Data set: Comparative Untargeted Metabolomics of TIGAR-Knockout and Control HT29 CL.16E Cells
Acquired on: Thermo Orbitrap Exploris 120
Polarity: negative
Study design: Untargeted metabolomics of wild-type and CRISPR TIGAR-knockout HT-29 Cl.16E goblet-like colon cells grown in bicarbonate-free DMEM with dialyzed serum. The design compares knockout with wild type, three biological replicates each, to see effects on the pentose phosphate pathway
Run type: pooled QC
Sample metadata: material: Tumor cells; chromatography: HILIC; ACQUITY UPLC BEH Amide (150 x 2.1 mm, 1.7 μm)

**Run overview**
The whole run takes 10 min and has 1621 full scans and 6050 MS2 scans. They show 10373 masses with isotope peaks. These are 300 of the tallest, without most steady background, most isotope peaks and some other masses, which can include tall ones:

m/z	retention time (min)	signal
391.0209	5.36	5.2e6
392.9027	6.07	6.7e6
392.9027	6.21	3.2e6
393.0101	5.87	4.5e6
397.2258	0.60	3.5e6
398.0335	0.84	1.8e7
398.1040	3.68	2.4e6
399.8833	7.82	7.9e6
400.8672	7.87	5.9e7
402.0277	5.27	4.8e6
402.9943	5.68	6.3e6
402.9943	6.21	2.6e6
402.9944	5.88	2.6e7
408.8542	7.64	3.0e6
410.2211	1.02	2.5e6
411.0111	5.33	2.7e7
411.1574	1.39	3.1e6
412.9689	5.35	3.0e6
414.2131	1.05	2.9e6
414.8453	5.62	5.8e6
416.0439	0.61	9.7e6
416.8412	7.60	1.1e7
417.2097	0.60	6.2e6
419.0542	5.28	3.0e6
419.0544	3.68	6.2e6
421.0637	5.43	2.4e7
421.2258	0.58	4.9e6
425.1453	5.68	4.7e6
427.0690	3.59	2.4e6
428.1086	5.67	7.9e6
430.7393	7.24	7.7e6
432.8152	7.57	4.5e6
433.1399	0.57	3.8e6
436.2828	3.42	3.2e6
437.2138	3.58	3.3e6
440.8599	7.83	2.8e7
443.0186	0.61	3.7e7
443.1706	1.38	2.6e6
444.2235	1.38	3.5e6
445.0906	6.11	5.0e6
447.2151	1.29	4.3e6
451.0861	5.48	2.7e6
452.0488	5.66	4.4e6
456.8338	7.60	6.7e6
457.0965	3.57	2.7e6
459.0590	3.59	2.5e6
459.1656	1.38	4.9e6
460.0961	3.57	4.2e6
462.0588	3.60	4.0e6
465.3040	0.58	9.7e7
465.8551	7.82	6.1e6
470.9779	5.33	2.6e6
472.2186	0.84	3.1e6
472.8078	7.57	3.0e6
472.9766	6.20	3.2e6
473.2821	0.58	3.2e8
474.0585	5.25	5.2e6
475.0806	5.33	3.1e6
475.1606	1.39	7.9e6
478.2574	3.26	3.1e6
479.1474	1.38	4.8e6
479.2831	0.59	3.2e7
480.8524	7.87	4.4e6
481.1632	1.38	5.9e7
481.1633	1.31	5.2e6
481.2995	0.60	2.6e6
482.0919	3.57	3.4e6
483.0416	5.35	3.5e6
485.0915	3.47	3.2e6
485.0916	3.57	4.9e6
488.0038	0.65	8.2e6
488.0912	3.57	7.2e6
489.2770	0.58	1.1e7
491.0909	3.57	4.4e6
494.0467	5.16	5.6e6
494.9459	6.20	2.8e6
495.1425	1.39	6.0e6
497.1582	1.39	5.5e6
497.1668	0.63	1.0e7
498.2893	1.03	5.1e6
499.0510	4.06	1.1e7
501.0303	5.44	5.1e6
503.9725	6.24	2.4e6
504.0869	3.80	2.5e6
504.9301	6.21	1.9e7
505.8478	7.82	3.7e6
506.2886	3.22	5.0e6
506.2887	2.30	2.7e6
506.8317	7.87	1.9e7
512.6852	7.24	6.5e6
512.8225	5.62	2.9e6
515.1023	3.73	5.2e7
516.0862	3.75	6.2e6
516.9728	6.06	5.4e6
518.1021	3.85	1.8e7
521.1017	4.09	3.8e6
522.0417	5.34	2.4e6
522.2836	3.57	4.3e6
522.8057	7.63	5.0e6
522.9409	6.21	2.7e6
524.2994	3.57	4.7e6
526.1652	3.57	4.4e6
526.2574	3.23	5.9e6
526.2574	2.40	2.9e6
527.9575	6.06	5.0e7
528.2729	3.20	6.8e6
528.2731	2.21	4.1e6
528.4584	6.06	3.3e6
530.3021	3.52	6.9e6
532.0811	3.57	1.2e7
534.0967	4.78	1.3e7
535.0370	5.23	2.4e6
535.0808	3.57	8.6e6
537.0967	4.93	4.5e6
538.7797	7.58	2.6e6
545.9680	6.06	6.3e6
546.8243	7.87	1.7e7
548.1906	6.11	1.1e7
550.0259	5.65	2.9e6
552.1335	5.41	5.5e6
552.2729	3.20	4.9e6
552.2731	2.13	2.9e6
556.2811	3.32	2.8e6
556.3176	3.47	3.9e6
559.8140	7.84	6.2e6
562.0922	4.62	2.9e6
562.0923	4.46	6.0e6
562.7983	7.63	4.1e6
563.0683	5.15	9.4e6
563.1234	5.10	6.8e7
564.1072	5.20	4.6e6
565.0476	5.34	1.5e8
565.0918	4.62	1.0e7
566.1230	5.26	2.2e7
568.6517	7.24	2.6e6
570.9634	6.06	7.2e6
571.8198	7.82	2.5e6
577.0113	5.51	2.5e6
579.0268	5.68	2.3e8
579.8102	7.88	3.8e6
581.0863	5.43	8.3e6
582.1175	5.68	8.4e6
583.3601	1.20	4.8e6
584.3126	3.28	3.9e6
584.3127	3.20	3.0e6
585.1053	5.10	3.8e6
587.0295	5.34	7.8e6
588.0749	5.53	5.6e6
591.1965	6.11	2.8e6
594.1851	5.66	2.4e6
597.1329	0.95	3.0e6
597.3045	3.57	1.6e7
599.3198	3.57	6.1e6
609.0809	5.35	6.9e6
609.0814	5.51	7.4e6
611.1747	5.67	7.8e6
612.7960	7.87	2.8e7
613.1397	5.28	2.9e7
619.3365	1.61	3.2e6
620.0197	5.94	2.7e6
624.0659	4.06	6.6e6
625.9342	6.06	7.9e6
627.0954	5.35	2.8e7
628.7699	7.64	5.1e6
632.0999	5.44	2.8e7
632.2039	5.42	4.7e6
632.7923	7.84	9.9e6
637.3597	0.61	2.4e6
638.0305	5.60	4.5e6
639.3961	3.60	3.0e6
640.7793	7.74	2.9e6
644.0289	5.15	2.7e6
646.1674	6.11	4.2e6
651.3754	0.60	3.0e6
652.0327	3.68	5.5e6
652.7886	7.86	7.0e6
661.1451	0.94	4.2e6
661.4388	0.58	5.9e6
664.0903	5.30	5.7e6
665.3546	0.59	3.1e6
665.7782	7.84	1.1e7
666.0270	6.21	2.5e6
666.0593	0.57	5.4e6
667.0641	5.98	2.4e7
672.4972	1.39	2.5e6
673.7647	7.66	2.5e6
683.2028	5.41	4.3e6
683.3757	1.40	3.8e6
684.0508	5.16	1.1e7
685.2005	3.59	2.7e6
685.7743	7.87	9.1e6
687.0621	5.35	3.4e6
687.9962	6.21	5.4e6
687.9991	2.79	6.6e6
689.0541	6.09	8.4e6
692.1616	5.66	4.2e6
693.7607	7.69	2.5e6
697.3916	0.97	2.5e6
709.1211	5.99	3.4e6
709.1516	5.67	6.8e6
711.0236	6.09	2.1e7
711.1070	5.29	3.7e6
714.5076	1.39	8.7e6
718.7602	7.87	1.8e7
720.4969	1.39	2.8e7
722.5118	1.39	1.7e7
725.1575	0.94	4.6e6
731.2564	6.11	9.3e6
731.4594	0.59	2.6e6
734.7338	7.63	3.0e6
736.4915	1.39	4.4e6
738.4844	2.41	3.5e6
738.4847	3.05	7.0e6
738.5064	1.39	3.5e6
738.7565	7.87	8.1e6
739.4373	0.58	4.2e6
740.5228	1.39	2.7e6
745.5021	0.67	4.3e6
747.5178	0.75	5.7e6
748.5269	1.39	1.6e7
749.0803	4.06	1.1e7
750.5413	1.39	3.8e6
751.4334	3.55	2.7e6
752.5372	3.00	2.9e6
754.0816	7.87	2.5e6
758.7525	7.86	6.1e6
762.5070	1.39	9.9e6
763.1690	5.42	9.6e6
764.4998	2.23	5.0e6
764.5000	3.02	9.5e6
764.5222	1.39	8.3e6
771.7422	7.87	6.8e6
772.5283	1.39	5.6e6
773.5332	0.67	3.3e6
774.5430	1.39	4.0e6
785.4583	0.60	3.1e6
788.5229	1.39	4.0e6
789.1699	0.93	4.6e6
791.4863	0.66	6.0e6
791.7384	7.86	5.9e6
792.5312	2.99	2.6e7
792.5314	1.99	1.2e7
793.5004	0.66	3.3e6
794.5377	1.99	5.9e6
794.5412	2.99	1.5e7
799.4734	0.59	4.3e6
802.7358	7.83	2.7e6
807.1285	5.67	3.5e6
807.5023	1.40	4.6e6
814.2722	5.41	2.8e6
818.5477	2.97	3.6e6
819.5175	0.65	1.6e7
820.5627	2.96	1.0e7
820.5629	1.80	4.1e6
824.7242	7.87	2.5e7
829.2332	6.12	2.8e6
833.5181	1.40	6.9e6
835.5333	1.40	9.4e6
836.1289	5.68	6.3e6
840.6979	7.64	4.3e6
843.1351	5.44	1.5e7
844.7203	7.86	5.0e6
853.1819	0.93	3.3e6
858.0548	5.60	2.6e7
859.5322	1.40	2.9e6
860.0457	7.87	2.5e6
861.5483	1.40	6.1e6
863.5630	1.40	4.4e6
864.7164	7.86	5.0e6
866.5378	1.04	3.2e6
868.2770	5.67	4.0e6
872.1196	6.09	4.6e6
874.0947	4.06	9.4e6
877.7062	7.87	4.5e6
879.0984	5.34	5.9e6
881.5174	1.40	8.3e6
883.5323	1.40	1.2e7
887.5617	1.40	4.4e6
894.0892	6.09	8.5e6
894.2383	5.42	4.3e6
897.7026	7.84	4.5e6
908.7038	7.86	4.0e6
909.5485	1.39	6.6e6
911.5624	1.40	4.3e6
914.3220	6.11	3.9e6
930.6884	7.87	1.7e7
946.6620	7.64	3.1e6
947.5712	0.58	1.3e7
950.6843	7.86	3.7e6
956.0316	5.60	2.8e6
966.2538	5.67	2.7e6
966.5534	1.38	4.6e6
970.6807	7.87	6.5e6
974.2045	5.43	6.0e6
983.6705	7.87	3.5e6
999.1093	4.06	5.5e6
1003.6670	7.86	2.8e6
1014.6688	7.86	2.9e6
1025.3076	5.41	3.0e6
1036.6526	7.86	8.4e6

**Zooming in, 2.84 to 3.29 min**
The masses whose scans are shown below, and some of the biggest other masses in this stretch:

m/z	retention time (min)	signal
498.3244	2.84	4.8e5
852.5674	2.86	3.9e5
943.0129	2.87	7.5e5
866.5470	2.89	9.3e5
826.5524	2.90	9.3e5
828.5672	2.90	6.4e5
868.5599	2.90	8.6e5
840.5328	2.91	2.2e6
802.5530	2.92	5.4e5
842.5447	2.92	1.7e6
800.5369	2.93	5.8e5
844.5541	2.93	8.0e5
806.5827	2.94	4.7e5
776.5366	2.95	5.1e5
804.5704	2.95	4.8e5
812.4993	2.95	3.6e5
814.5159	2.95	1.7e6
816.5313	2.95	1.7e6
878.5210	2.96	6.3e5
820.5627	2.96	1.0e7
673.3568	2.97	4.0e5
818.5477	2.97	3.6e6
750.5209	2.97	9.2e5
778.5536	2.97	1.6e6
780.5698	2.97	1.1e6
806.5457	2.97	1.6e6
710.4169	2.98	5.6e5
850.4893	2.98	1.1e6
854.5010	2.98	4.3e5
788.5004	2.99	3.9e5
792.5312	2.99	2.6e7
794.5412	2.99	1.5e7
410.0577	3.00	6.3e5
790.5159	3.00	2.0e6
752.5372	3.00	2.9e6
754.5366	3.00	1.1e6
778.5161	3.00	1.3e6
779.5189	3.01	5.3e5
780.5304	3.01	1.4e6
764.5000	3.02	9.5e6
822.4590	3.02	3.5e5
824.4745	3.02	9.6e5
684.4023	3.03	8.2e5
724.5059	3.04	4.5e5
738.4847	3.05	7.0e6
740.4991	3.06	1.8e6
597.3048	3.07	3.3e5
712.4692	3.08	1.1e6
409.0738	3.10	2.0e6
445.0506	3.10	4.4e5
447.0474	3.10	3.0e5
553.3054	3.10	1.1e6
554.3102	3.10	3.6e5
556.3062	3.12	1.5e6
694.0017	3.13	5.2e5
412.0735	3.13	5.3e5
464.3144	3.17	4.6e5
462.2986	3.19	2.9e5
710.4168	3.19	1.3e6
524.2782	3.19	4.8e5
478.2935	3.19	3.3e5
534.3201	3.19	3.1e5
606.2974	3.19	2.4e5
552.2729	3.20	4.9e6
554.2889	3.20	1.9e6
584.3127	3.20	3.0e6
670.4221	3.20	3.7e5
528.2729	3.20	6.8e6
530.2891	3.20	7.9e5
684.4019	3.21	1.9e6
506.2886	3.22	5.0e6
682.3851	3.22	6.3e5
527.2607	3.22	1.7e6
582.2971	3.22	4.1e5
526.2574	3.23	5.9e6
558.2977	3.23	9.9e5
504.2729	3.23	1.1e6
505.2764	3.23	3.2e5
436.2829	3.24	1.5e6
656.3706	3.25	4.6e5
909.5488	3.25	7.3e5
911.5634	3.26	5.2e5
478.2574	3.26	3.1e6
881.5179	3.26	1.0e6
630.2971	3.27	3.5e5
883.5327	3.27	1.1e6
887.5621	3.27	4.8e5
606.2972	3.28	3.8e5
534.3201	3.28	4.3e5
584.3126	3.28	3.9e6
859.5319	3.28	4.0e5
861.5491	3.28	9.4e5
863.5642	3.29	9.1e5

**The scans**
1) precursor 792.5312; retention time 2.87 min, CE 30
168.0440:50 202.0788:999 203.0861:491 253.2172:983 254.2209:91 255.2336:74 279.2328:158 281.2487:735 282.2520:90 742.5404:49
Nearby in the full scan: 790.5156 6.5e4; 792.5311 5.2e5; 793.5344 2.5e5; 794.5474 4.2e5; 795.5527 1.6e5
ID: Probably PC 34:2, C42H80NO8P, as [M+Cl]-. (p = 0.72).
Peak formulas, by exact mass:
- 253.2172: C16H29O2-
- 255.2336: C16H31O2-
- 279.2328: C18H31O2-
- 281.2487: C18H33O2-

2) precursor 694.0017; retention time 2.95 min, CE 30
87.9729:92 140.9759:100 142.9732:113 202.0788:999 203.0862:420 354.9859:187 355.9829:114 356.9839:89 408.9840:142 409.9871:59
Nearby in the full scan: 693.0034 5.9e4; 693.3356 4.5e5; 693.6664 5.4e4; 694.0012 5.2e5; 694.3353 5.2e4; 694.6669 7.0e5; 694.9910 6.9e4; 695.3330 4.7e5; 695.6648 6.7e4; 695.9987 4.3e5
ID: Likely inorganic or metal-containing ion. (p = 0.80) The spectrum may be mixed.

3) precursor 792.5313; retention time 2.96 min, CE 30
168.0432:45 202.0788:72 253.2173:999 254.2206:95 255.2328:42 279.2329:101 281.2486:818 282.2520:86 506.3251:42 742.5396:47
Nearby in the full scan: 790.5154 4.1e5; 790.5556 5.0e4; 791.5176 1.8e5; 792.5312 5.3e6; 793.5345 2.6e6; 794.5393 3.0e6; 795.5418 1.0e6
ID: Probably PC 34:2, C42H80NO8P, as [M+Cl]-. (p = 0.73).
Peak formulas, by exact mass:
- 253.2173: C16H29O2-
- 255.2328: C16H31O2-
- 279.2329: C18H31O2-
- 281.2486: C18H33O2-

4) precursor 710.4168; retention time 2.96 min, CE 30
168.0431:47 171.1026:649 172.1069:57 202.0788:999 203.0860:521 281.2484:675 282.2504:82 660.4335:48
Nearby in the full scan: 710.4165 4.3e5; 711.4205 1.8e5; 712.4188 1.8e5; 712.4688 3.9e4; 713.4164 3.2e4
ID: Formula candidates: C43H56N3O6- 0.23.

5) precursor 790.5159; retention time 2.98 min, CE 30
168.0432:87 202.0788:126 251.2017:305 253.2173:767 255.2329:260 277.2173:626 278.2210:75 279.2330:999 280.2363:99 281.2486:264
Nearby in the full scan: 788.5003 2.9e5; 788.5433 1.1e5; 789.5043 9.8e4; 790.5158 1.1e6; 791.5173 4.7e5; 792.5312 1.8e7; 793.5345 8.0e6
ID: A weak lead: PC 34:3, C42H78NO8P, [M+Cl]-. This ion alone may not settle the call. (p = 0.61).
Peak formulas, by exact mass:
- 251.2017: C16H27O2-
- 253.2173: C16H29O2-
- 255.2329: C16H31O2-
- 277.2173: C18H29O2-
- 279.2330: C18H31O2-
- 281.2486: C18H33O2-

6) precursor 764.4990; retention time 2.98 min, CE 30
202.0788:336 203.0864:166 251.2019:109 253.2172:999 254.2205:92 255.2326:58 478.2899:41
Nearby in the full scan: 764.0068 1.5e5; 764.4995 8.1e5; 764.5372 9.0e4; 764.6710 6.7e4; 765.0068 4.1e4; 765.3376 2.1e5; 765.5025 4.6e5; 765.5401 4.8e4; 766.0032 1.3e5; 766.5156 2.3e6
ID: A weak lead: PC 32:2, C40H76NO8P, [M+Cl]-. (p = 0.57).
Peak formulas, by exact mass:
- 251.2019: C16H27O2-
- 253.2172: C16H29O2-
- 255.2326: C16H31O2-

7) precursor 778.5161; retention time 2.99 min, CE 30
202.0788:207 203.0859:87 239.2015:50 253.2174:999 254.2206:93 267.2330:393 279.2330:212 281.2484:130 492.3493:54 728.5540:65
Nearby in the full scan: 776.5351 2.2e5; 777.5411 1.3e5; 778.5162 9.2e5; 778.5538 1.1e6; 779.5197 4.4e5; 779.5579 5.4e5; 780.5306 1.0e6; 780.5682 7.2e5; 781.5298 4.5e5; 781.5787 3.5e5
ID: Best ion formula, uncertain: C41H78ClNO8P-.
Peak formulas, by exact mass:
- 239.2015: C15H27O2-
- 253.2174: C16H29O2-
- 267.2330: C17H31O2-
- 279.2330: C18H31O2-
- 281.2484: C18H33O2-

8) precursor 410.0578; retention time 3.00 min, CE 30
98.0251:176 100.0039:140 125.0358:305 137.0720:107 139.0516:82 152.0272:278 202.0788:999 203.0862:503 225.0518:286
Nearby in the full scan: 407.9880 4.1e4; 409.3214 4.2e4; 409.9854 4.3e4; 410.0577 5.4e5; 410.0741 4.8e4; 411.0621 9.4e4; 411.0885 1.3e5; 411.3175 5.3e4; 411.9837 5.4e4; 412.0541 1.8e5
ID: Formula candidates: C17H17ClN3O5S- 0.65. If right, neutral C17H18ClN3O5S, [M-H]-. If C17H17ClN3O5S-: assigned ions: 152.0272 C8H7ClN-, 139.0516 C6H7N2O2-, 137.0720 C7H9N2O-, 125.0358 C5H5N2O2-, 100.0039 C3H2NO3-, 98.0251 C4H4NO2-.

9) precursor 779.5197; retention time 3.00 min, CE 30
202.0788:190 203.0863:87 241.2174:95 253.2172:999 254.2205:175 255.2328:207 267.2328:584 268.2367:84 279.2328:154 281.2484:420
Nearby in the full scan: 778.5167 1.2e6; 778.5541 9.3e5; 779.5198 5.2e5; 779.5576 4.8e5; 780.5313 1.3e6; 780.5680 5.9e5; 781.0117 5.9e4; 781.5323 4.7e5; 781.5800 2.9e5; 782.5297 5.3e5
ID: Best ion formula, uncertain: C41H78ClNO8P-.

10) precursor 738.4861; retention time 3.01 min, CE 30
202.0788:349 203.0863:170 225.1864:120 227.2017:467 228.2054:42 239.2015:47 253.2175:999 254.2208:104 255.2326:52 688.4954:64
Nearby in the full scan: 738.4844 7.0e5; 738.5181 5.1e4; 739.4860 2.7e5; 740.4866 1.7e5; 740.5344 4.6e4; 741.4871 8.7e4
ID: Likely formula C38H74NO8P ([M+Cl]-, ion C38H74ClNO8P-). (p = 0.89). Likely class: Glycerophospholipids.
Peak formulas, by exact mass:
- 225.1864: C14H25O2-
- 227.2017: C14H27O2-
- 239.2015: C15H27O2-
- 253.2175: C16H29O2-
- 255.2326: C16H31O2-

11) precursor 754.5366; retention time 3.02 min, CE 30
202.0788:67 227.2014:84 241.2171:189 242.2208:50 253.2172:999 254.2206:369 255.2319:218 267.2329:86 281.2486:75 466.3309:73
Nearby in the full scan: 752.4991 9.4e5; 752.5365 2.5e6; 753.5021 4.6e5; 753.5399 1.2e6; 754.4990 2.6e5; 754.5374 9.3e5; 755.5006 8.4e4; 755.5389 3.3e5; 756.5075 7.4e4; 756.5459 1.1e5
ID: Likely formula C42H78NO8P ([M-H]-, ion C42H77NO8P-). (p = 0.72). Likely class: Glycerophospholipids.
Peak formulas, by exact mass:
- 227.2014: C14H27O2-
- 241.2171: C15H29O2-
- 253.2172: C16H29O2-
- 255.2319: C16H31O2-
- 267.2329: C17H31O2-
- 281.2486: C18H33O2-
- 466.3309: C23H49NO6P-

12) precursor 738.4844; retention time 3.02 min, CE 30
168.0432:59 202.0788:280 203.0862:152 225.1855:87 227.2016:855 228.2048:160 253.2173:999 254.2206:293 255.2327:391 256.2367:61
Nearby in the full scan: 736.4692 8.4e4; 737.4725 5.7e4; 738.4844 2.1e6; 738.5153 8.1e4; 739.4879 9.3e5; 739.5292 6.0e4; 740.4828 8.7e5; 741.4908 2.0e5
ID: Likely formula C38H74NO8P ([M+Cl]-, ion C38H74ClNO8P-). (p = 0.89). Likely class: Glycerophospholipids.
Peak formulas, by exact mass:
- 225.1855: C14H25O2-
- 227.2016: C14H27O2-
- 253.2173: C16H29O2-
- 255.2327: C16H31O2-

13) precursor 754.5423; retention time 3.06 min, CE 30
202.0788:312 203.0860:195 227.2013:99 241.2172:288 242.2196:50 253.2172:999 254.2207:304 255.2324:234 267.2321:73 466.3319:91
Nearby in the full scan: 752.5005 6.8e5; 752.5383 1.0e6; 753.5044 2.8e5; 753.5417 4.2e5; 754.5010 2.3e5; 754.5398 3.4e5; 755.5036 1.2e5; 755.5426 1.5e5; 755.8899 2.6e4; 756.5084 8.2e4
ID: Likely formula C42H78NO8P ([M-H]-, ion C42H77NO8P-). (p = 0.72). Likely class: Glycerophospholipids.
Peak formulas, by exact mass:
- 227.2013: C14H27O2-
- 241.2172: C15H29O2-
- 253.2172: C16H29O2-
- 255.2324: C16H31O2-
- 267.2321: C17H31O2-
- 466.3319: C23H49NO6P-

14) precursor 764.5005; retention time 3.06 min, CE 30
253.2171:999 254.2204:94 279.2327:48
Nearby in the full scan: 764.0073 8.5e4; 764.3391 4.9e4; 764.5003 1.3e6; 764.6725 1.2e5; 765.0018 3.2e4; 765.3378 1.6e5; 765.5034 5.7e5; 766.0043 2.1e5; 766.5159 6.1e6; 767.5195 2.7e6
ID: A weak lead: PC 32:2, C40H76NO8P, [M+Cl]-. (p = 0.57).
Peak formulas, by exact mass:
- 253.2171: C16H29O2-
- 279.2327: C18H31O2-

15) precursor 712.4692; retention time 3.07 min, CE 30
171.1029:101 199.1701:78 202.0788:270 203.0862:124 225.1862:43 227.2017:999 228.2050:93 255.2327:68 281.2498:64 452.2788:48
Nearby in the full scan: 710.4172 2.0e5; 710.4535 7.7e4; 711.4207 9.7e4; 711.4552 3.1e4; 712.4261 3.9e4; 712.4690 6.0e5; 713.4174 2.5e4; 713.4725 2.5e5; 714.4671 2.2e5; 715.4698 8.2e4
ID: A weak lead: PC 28:0, C36H72NO8P, [M+Cl]-. (p = 0.65).
Peak formulas, by exact mass:
- 171.1029: C9H15O3-
- 199.1701: C12H23O2-
- 225.1862: C14H25O2-
- 227.2017: C14H27O2-
- 255.2327: C16H31O2-

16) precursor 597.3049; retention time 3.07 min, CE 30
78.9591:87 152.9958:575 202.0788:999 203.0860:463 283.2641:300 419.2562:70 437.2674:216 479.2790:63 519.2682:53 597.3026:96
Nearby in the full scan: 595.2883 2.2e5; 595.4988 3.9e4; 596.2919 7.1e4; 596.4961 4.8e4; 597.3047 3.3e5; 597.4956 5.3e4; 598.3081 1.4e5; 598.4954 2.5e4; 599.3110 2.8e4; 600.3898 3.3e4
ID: Likely formula C27H51O12P ([M-H]-, ion C27H50O12P-). (p = 0.82). Likely class: Glycerophospholipids.
Peak formulas, by exact mass:
- 78.9591: O3P-
- 152.9958: C3H6O5P-
- 283.2641: C18H35O2-
- 419.2562: C21H40O6P-
- 437.2674: C21H42O7P-
- 479.2790: C23H44O8P-
- 597.3026: C27H50O12P- precursor

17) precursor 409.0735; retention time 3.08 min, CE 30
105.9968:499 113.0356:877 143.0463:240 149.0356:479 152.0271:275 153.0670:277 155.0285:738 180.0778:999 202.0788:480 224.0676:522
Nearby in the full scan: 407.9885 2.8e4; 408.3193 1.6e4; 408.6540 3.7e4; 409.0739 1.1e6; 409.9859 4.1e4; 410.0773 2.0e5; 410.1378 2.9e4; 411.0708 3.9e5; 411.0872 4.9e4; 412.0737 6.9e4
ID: Formula candidates: C17H18ClN4O4S- 0.33.

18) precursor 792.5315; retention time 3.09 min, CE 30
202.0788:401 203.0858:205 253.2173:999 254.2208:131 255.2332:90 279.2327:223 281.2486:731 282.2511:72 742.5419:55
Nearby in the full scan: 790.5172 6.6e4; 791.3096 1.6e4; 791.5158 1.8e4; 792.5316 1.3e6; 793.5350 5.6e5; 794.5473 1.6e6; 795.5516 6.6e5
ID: Probably PC 34:2, C42H80NO8P, as [M+Cl]-. (p = 0.73).
Peak formulas, by exact mass:
- 253.2173: C16H29O2-
- 255.2332: C16H31O2-
- 279.2327: C18H31O2-
- 281.2486: C18H33O2-

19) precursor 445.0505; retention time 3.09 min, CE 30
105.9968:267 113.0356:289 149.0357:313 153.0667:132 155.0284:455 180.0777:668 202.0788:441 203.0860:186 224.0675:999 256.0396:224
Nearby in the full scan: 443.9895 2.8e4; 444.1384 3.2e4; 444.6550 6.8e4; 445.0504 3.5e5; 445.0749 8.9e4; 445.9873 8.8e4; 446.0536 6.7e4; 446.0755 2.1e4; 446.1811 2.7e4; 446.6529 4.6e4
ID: Formula candidates: C17H19Cl2N4O4S- 0.34.

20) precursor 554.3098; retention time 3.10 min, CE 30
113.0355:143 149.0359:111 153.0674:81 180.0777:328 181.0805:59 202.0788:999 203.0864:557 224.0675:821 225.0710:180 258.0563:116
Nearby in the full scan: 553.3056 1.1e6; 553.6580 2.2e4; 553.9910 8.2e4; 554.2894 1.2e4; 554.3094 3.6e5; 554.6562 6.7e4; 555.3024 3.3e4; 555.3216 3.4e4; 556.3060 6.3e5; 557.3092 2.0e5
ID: Not annotated.

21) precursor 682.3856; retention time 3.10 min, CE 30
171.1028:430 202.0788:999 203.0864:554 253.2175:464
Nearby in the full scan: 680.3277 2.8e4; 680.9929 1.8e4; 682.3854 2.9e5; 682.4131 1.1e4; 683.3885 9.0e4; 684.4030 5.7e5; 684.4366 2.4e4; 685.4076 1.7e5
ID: Formula candidates: C41H52N3O6- 0.40.

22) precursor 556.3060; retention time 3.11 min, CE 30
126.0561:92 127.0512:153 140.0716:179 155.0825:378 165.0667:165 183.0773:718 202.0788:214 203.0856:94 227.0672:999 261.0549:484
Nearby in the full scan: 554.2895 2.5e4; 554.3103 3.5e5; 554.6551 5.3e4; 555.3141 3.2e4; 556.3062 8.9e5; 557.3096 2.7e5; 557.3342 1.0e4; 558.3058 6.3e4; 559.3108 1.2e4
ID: Formula candidates: C27H46N3O7S- 0.16.

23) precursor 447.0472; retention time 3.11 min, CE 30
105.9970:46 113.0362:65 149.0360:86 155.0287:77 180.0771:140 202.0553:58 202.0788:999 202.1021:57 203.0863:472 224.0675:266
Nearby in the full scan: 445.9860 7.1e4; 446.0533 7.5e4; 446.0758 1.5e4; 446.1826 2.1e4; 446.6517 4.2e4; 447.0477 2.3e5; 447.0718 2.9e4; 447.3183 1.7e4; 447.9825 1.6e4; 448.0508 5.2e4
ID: Formula candidates: C17H14F3N2O7S- 0.33.

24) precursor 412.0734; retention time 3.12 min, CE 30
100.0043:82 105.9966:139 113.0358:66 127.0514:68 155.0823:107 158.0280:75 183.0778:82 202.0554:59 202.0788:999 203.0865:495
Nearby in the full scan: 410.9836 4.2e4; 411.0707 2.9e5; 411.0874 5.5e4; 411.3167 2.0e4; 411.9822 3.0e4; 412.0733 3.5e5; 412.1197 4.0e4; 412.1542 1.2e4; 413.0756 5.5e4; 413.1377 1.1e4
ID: Formula candidates: C17H19ClN3O5S- 0.19; C16H19N3O6PS- 0.09.

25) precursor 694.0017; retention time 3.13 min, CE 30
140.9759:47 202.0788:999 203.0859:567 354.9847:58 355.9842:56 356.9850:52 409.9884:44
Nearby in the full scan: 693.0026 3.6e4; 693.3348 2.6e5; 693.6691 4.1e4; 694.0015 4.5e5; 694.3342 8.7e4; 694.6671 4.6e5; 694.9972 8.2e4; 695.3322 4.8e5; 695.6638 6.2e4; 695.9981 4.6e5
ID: Likely inorganic or metal-containing ion. (p = 0.80) The spectrum may be mixed.

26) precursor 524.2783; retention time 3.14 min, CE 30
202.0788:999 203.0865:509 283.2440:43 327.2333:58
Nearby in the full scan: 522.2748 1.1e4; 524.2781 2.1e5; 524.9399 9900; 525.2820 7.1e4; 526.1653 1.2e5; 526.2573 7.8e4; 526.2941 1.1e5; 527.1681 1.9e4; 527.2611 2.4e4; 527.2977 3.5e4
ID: Best ion formula, uncertain: C27H43NO7P-. (p = 0.57). Likely class: Glycerophospholipids.
Peak formulas, by exact mass:
- 283.2440: C21H31-
- 327.2333: C22H31O2-

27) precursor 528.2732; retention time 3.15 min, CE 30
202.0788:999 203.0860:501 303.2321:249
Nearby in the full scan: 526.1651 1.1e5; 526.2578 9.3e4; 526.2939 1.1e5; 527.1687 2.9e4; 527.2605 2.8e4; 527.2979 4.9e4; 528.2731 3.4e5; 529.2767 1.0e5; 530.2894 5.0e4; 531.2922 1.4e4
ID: Best ion formula, uncertain: C26H43NO8P-. (p = 0.66).
Peak formulas, by exact mass:
- 303.2321: C20H31O2-
Chance of each structure for C26H44NO8P [M-H]-:
- 0.13 CCCCCC=CCC=CCC=CCC=CCCCC(=O)OC(COC=O)COP(=O)(O)OCCN (in silico)
- 0.03 CCCCCC=CCC=CCC=CCC=CCCCC(=O)OCC(COP(=O)(O)OCCN)OC=O (in silico)
- 0.84 other

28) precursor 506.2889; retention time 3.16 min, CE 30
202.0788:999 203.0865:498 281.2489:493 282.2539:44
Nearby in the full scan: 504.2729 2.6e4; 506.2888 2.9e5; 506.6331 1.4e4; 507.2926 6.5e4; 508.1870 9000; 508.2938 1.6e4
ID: Likely formula C24H46NO8P ([M-H]-, ion C24H45NO8P-). (p = 0.76). Likely class: Glycerophospholipids.
Peak formulas, by exact mass:
- 281.2489: C18H33O2-
Chance of each structure for C24H46NO8P [M-H]-:
- 0.09 CCCCCCCCC=CCCCCCCCC(=O)OCC(COP(=O)(O)OCCN)OC=O (in silico)
- 0.08 CCCCCCCCC=CCCCCCCCC(=O)OC(COC=O)COP(=O)(O)OCCN (in silico)
- 0.83 other

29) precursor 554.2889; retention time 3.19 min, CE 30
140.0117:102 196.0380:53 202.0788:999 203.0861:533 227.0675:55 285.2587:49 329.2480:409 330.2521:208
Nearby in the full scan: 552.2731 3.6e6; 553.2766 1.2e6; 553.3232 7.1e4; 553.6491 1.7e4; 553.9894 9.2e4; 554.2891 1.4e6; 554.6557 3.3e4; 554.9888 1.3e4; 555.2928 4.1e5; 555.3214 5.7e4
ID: Best ion formula, uncertain: C28H45NO8P-.
Peak formulas, by exact mass:
- 140.0117: C2H7NO4P-
- 196.0380: C5H11NO5P-
- 285.2587: C21H33-
- 329.2480: C22H33O2-

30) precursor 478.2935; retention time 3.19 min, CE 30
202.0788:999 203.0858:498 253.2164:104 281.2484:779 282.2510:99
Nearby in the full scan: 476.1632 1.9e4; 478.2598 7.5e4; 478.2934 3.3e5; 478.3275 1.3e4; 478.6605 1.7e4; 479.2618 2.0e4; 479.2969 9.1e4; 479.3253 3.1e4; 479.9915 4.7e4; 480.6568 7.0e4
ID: Lipid: LPE 18:1 (C23H46NO7P, [M-H]-). The chain is known only by its carbons and double bonds.
Peak formulas, by exact mass:
- 253.2164: C16H29O2-
- 281.2484: C18H33O2-

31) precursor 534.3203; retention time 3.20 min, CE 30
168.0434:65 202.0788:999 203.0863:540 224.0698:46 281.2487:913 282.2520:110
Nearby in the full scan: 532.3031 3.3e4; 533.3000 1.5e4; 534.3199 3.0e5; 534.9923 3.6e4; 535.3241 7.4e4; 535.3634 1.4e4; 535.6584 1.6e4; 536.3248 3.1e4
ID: Best ion formula, uncertain: C26H49NO8P-. (p = 0.73).
Peak formulas, by exact mass:
- 168.0434: C4H11NO4P-
- 224.0698: C7H15NO5P-
- 281.2487: C18H33O2-

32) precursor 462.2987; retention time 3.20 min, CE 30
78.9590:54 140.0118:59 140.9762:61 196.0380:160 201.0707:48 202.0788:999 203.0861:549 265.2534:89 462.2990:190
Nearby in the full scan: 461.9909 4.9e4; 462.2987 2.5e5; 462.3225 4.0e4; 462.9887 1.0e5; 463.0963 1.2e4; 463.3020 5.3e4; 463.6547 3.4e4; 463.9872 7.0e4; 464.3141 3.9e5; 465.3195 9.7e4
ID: Likely formula C23H46NO6P ([M-H]-, ion C23H45NO6P-). (p = 0.93). Likely class: Glycerophospholipids.
Peak formulas, by exact mass:
- 78.9590: O3P-
- 140.0118: C2H7NO4P-
- 196.0380: C5H11NO5P-
- 265.2534: C18H33O-
- 462.2990: C23H45NO6P- precursor

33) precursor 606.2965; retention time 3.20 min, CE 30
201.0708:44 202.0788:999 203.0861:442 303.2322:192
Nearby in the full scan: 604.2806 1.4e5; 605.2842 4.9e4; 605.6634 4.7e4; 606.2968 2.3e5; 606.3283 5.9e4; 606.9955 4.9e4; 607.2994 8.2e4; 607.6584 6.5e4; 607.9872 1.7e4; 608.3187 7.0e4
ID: No annotation.

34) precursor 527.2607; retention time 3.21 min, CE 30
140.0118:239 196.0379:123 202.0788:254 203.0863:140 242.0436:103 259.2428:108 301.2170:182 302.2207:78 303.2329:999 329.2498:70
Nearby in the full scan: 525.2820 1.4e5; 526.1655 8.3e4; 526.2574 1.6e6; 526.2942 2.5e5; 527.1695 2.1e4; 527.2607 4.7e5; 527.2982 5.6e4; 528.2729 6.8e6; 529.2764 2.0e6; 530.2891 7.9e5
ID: Likely formula C26H42NO8P ([M-H]-, ion C26H41NO8P-). (p = 0.77) Likely class: Glycerophospholipids. What was isolated is the M+1 isotope of that ion.

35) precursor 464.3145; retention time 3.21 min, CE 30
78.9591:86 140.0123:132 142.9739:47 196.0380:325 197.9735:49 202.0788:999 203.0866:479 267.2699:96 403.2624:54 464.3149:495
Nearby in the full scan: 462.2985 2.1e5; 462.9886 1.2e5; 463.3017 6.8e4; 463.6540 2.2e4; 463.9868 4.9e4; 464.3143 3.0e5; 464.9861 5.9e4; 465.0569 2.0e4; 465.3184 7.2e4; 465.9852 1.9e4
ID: Likely formula C23H48NO6P ([M-H]-, ion C23H47NO6P-). (p = 0.91).
Peak formulas, by exact mass:
- 78.9591: O3P-
- 140.0123: C2H7NO4P-
- 196.0380: C5H11NO5P-
- 267.2699: C18H35O-
- 403.2624: C21H40O5P- loss of C2H7NO
- 464.3149: C23H47NO6P- precursor

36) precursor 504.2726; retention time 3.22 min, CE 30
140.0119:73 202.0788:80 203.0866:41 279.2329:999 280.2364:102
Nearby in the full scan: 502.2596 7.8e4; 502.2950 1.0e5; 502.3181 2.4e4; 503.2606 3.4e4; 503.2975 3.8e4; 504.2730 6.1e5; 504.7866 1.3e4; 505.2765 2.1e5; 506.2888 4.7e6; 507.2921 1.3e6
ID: Likely formula C24H44NO8P ([M-H]-, ion C24H43NO8P-). (p = 0.75). Likely class: Glycerophospholipids.
Peak formulas, by exact mass:
- 140.0119: C2H7NO4P-
- 279.2329: C18H31O2-
Chance of each structure for C24H44NO8P [M-H]-:
- 0.14 CCCCCC=CCC=CCCCCCCCC(=O)OCC(COP(=O)(O)OCCN)OC=O (in silico)
- 0.86 other

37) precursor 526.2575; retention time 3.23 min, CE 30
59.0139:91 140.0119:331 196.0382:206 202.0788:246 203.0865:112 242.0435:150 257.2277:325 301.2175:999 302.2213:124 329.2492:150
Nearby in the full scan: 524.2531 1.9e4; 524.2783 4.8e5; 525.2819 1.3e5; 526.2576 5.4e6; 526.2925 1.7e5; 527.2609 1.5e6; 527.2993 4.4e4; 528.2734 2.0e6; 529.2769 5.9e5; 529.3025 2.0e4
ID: Likely formula C26H42NO8P ([M-H]-, ion C26H41NO8P-). (p = 0.81).
Peak formulas, by exact mass:
- 59.0139: C2H3O2-
- 140.0119: C2H7NO4P-
- 196.0382: C5H11NO5P-
- 242.0435: C6H13NO7P-
- 257.2277: C19H29-
- 301.2175: C20H29O2-
- 329.2492: C22H33O2-
Chance of each structure for C26H42NO8P [M-H]-:
- 0.09 CCC=CCC=CCC=CCC=CCC=CCCCC(=O)OC(COC=O)COP(=O)(O)OCCN (in silico)
- 0.07 CCC=CCC=CCC=CCC=CCC=CCCCC(=O)OCC(COP(=O)(O)OCCN)OC=O (in silico)
- 0.84 other

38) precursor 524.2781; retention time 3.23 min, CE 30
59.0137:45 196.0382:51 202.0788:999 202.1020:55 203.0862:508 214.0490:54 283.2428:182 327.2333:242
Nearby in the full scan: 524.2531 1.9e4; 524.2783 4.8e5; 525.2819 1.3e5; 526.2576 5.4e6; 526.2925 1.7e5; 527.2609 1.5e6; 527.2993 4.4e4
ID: [M-H]- of LPE 22:6, C27H44NO7P (rule-based lipid annotation). Double-bond position and branching are not determined.
Peak formulas, by exact mass:
- 59.0137: C2H3O2-
- 196.0382: C5H11NO5P-
- 214.0490: C5H13NO6P-
- 283.2428: C21H31-
- 327.2333: C22H31O2-

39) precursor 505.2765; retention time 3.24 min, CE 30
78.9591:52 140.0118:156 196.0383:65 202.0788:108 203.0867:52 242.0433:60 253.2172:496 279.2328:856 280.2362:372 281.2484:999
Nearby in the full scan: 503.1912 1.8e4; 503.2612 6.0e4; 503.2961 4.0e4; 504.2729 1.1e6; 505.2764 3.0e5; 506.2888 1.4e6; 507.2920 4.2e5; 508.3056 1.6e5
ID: Likely formula C24H44NO8P ([M-H]-, ion C24H43NO8P-). What was isolated is the M+1 isotope of that ion. (p = 0.71)

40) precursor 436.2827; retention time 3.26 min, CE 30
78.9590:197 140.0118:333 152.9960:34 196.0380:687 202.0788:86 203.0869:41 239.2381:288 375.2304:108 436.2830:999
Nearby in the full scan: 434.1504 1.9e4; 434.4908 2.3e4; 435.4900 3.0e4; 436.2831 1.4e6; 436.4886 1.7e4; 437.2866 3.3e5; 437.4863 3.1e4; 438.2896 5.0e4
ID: The ion is C21H43NO6P-. (p = 1.00).
Peak formulas, by exact mass:
- 78.9590: O3P-
- 140.0118: C2H7NO4P-
- 152.9960: C3H6O5P-
- 196.0380: C5H11NO5P-
- 239.2381: C16H31O-
- 375.2304: C19H36O5P- loss of C2H7NO
- 436.2830: C21H43NO6P- precursor

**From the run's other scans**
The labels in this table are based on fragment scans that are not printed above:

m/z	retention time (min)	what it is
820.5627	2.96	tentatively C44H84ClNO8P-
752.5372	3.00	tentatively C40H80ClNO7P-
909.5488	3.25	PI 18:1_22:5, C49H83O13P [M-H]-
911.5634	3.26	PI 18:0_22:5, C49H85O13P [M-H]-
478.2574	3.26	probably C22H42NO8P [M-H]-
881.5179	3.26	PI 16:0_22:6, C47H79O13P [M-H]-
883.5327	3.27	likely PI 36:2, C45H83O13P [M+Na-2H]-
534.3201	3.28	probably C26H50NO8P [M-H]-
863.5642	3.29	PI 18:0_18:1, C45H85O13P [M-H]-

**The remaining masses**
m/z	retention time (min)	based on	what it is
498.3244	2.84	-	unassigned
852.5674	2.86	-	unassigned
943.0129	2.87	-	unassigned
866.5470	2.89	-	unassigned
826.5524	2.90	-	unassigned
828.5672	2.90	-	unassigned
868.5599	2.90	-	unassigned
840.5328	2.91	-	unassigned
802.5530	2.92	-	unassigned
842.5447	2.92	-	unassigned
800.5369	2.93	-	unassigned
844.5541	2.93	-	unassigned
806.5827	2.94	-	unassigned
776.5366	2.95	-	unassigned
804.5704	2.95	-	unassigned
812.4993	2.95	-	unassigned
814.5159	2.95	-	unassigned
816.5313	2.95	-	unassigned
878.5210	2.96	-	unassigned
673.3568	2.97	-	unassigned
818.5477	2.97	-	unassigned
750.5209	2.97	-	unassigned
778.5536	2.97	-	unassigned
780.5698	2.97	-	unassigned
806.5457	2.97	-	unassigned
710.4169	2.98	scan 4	unassigned
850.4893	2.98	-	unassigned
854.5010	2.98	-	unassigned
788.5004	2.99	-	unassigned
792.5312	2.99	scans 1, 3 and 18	likely PC 34:2, C42H80NO8P [M+Cl]-
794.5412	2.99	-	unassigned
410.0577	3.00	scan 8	unassigned
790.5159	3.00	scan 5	tentatively PC 34:3, C42H78NO8P [M+Cl]-
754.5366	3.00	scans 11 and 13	probably C42H78NO8P [M-H]-
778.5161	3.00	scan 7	tentatively C41H78ClNO8P-
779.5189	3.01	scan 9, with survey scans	probably an isotope peak of 778.5161
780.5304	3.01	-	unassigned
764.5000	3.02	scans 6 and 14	tentatively PC 32:2, C40H76NO8P [M+Cl]-
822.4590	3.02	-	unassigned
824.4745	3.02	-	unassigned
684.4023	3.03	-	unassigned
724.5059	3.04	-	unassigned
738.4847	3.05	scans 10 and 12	probably C38H74NO8P [M+Cl]-
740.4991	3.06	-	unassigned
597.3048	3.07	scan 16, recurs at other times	probably C27H51O12P [M-H]- (perhaps background, or a peak's tail)
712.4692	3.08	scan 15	tentatively PC 28:0, C36H72NO8P [M+Cl]-
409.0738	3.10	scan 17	unassigned
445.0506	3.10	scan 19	unassigned
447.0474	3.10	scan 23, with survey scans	probably an isotope peak of 445.0506
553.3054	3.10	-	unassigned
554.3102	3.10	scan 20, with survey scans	probably an isotope peak of 553.3054
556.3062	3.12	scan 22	unassigned
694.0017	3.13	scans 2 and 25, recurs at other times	probably an inorganic or metal-containing ion (perhaps background, or a peak's tail)
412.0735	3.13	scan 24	unassigned
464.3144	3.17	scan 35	probably C23H48NO6P [M-H]-
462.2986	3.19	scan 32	probably C23H46NO6P [M-H]-
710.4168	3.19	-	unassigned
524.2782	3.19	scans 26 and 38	LPE 22:6, C27H44NO7P [M-H]-
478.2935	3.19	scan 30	LPE 18:1, C23H46NO7P [M-H]-
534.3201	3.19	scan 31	tentatively C26H49NO8P-
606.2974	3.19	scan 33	unassigned
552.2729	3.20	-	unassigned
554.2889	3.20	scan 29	tentatively C28H45NO8P-
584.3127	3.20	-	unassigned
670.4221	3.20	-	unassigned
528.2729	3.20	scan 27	tentatively C26H43NO8P-
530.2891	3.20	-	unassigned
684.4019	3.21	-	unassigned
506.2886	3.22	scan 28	probably C24H46NO8P [M-H]-
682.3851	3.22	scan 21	unassigned
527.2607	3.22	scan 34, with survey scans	probably an isotope peak of 526.2574
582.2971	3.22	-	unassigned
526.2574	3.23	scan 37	probably C26H42NO8P [M-H]-
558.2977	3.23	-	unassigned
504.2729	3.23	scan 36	probably C24H44NO8P [M-H]-
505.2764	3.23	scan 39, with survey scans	probably an isotope peak of 504.2729
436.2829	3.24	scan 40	C21H43NO6P-
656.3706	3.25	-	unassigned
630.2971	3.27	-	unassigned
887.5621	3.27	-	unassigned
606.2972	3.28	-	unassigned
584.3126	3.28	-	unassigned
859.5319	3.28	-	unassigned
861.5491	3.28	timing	probably [M-H]- of the molecule that gives 883.5327 (likely PI 36:2)

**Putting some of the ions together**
- At 3.27 min, 2 masses probably come from one molecule, likely PI 36:2 (C45H83O13P): 883.5327 [M+Na-2H]- and 861.5491 [M-H]-.